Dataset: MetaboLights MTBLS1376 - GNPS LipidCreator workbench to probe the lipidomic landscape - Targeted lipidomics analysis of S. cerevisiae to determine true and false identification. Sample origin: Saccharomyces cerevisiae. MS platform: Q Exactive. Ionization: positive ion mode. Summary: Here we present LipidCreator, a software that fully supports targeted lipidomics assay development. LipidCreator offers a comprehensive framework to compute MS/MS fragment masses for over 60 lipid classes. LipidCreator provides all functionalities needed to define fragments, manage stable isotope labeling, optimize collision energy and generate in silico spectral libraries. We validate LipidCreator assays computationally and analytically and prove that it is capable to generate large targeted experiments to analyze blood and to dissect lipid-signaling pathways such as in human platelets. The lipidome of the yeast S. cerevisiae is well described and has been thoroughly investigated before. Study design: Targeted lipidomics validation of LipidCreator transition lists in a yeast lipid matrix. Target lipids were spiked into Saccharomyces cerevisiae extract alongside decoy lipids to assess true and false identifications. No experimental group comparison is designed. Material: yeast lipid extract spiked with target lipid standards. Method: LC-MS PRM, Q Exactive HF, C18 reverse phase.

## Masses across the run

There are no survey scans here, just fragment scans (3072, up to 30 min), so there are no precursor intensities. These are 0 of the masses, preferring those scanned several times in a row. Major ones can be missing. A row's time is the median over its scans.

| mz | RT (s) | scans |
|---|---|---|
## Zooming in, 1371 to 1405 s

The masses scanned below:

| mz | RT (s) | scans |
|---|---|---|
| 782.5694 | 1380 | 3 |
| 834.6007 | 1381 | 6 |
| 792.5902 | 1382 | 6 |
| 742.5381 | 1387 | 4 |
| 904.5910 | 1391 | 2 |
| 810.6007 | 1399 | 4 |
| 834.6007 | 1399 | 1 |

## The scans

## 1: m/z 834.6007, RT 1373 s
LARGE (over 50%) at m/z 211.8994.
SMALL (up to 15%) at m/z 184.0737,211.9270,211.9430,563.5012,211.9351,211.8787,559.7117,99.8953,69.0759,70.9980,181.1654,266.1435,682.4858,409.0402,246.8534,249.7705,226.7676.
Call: Tentative composition C48H85NO8P+. Much of the strong signal is not assigned to this ion.

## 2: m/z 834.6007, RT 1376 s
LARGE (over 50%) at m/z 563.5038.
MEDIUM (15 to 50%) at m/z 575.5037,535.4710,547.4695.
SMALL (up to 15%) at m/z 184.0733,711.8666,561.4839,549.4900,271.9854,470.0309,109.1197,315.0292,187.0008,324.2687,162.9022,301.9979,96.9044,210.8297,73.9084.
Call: Tentative composition C48H85NO8P+. Estimated probability 0.59.
Peak formulas, by exact mass: 575.5037 = C37H67O4+; 563.5038 = C36H67O4+; 535.4710 = C34H63O4+

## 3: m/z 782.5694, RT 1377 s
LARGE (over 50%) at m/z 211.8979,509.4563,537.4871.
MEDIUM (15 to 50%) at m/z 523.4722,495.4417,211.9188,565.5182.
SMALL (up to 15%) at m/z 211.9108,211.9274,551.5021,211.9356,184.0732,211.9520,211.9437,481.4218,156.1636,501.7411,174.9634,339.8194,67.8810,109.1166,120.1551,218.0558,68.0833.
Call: Tentative composition C44H81NO8P+. A better scan would help confirm this. Estimated probability 0.73.
Peak formulas, by exact mass: 565.5182 = C36H69O4+; 537.4871 = C34H65O4+; 523.4722 = C33H63O4+; 509.4563 = C32H61O4+; 495.4417 = C31H59O4+

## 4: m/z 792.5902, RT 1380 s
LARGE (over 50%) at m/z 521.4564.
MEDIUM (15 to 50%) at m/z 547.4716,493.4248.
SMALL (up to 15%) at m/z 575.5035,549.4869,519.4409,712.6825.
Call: A weak lead: PC 38:4, C46H84NO8P, [M+H-H2O]+. This ion alone may not settle the call. Estimated probability 0.50.
Peak formulas, by exact mass: 575.5035 = C37H67O4+; 549.4869 = C35H65O4+; 547.4716 = C35H63O4+; 521.4564 = C33H61O4+; 519.4409 = C33H59O4+; 493.4248 = C31H57O4+

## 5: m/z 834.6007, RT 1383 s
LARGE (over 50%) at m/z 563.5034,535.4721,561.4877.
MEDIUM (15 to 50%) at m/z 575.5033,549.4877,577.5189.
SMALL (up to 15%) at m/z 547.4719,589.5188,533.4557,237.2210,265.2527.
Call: Tentative composition C48H85NO8P+. Estimated probability 0.59.
Peak formulas, by exact mass: 589.5188 = C38H69O4+; 577.5189 = C37H69O4+; 575.5033 = C37H67O4+; 563.5034 = C36H67O4+; 561.4877 = C36H65O4+; 549.4877 = C35H65O4+; 547.4719 = C35H63O4+; 535.4721 = C34H63O4+; 533.4557 = C34H61O4+

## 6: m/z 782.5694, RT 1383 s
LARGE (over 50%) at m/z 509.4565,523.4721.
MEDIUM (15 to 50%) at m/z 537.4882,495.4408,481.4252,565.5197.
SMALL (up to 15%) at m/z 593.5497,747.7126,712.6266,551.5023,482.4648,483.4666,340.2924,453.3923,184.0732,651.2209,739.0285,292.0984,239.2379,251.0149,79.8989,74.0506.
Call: Tentative composition C44H81NO8P+. A better scan would help confirm this. Estimated probability 0.73.
Peak formulas, by exact mass: 593.5497 = C38H73O4+; 565.5197 = C36H69O4+; 551.5023 = C35H67O4+; 537.4882 = C34H65O4+; 523.4721 = C33H63O4+; 509.4565 = C32H61O4+; 495.4408 = C31H59O4+; 481.4252 = C30H57O4+

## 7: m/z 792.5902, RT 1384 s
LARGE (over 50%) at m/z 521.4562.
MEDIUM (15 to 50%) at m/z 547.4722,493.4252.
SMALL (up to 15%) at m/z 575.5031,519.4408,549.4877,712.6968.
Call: Tentative composition C46H83NO7P+. This ion alone may not settle the call. Estimated probability 0.79.
Peak formulas, by exact mass: 575.5031 = C37H67O4+; 549.4877 = C35H65O4+; 547.4722 = C35H63O4+; 521.4562 = C33H61O4+; 519.4408 = C33H59O4+; 493.4252 = C31H57O4+

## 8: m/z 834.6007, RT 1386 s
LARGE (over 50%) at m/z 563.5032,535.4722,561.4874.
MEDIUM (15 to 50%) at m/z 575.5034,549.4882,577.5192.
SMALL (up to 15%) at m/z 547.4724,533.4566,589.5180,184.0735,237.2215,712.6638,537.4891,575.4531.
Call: Tentative composition C48H85NO8P+. Estimated probability 0.59.
Peak formulas, by exact mass: 589.5180 = C38H69O4+; 577.5192 = C37H69O4+; 575.5034 = C37H67O4+; 563.5032 = C36H67O4+; 561.4874 = C36H65O4+; 549.4882 = C35H65O4+; 547.4724 = C35H63O4+; 535.4722 = C34H63O4+; 533.4566 = C34H61O4+; 237.2215 = C16H29O+

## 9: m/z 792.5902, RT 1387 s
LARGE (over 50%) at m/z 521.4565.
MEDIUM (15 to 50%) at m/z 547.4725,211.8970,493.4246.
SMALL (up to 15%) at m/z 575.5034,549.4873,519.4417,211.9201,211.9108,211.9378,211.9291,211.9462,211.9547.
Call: Tentative composition C46H83NO7P+. This ion alone may not settle the call. Estimated probability 0.61.
Peak formulas, by exact mass: 575.5034 = C37H67O4+; 549.4873 = C35H65O4+; 547.4725 = C35H63O4+; 521.4565 = C33H61O4+; 519.4417 = C33H59O4+; 493.4246 = C31H57O4+

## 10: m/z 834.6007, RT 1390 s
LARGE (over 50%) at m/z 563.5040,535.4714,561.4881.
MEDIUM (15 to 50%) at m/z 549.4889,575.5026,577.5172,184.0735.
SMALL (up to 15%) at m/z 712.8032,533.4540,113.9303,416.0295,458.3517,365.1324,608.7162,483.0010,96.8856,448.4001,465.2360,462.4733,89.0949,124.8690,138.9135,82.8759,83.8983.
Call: Tentative composition C48H85NO8P+. Estimated probability 0.59.
Peak formulas, by exact mass: 575.5026 = C37H67O4+; 563.5040 = C36H67O4+; 561.4881 = C36H65O4+; 549.4889 = C35H65O4+; 535.4714 = C34H63O4+; 448.4001 = C25H54NO5+

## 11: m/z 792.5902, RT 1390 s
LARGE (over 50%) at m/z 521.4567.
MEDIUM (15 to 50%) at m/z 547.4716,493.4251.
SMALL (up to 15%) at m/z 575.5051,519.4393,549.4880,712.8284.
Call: Tentative composition C46H83NO7P+. This ion alone may not settle the call. Estimated probability 0.65.
Peak formulas, by exact mass: 575.5051 = C37H67O4+; 549.4880 = C35H65O4+; 547.4716 = C35H63O4+; 521.4567 = C33H61O4+; 493.4251 = C31H57O4+

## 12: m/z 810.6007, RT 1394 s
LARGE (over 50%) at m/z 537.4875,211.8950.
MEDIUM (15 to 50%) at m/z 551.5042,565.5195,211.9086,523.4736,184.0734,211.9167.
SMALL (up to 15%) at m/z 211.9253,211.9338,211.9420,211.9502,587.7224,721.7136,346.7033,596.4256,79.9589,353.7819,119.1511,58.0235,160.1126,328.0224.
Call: Likely the lipid PC 38:4 (C46H84NO8P, [M+H]+). A better scan would help confirm this. Estimated probability 0.75.
Peak formulas, by exact mass: 565.5195 = C36H69O4+; 551.5042 = C35H67O4+; 537.4875 = C34H65O4+; 523.4736 = C33H63O4+

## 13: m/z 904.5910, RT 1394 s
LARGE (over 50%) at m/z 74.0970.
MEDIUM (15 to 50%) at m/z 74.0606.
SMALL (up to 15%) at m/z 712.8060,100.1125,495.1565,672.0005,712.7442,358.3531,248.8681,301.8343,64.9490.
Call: Tentative composition C47H87NO13P+. Estimated probability 0.55.

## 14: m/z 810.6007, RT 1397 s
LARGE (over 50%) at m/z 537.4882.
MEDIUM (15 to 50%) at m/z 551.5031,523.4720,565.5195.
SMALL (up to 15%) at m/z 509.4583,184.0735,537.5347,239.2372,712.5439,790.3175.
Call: Tentative composition C46H85NO8P+. Estimated probability 0.75.
Peak formulas, by exact mass: 565.5195 = C36H69O4+; 551.5031 = C35H67O4+; 537.4882 = C34H65O4+; 523.4720 = C33H63O4+; 509.4583 = C32H61O4+

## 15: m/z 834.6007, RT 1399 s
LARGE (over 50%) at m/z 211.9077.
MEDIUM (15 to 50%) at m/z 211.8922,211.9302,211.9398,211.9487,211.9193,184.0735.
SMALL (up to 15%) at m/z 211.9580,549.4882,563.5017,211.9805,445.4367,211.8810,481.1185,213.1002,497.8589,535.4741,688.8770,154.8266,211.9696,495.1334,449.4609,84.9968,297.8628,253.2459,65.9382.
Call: Tentative composition C48H85NO8P+. A better scan would help confirm this. Much of the strong signal is not assigned to this ion.

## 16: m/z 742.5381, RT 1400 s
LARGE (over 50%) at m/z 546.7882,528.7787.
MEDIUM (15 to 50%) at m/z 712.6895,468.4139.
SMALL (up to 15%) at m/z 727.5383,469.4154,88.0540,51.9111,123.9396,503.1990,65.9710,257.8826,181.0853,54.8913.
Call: Tentative composition C41H77NO8P+. A better scan would help confirm this. Much of the strong signal is not assigned to this ion.

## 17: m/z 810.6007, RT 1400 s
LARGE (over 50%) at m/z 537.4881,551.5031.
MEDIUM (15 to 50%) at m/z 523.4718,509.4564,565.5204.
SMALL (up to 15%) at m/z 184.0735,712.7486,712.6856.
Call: Ion C46H85NO8P+, likely [M+H]+ of C46H84NO8P; structure open. Estimated probability 0.75.
Peak formulas, by exact mass: 565.5204 = C36H69O4+; 551.5031 = C35H67O4+; 537.4881 = C34H65O4+; 523.4718 = C33H63O4+; 509.4564 = C32H61O4+

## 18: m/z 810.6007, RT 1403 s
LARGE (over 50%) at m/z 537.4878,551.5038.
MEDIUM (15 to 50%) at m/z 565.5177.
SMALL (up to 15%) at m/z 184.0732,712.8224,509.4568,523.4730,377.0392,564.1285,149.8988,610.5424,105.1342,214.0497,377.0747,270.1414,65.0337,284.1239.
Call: Ion C46H85NO8P+, likely [M+H]+ of C46H84NO8P; structure open. Estimated probability 0.73.
Peak formulas, by exact mass: 610.5424 = C37H72NO5+; 551.5038 = C35H67O4+; 537.4878 = C34H65O4+; 523.4730 = C33H63O4+; 509.4568 = C32H61O4+; 214.0497 = C12H8NO3+

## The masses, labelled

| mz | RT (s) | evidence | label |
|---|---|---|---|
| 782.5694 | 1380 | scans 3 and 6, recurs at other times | tentatively C44H81NO8P+ (perhaps background, or a peak's tail) |
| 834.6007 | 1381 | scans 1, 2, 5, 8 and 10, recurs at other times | tentatively C48H85NO8P+ (the spectrum may be mixed) (perhaps background, or a peak's tail) |
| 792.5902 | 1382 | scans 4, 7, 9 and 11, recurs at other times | tentatively PC 38:4, C46H84NO8P [M+H-H2O]+ (perhaps background, or a peak's tail) |
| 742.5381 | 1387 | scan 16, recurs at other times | tentatively C41H77NO8P+ (the spectrum may be mixed) (perhaps background, or a peak's tail) |
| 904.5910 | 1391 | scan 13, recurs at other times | tentatively C47H87NO13P+ (perhaps background, or a peak's tail) |
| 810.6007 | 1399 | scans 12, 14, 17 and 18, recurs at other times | likely PC 38:4, C46H84NO8P [M+H]+ (perhaps background, or a peak's tail) |
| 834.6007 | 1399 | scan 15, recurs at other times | tentatively C48H85NO8P+ (the spectrum may be mixed) (perhaps background, or a peak's tail) |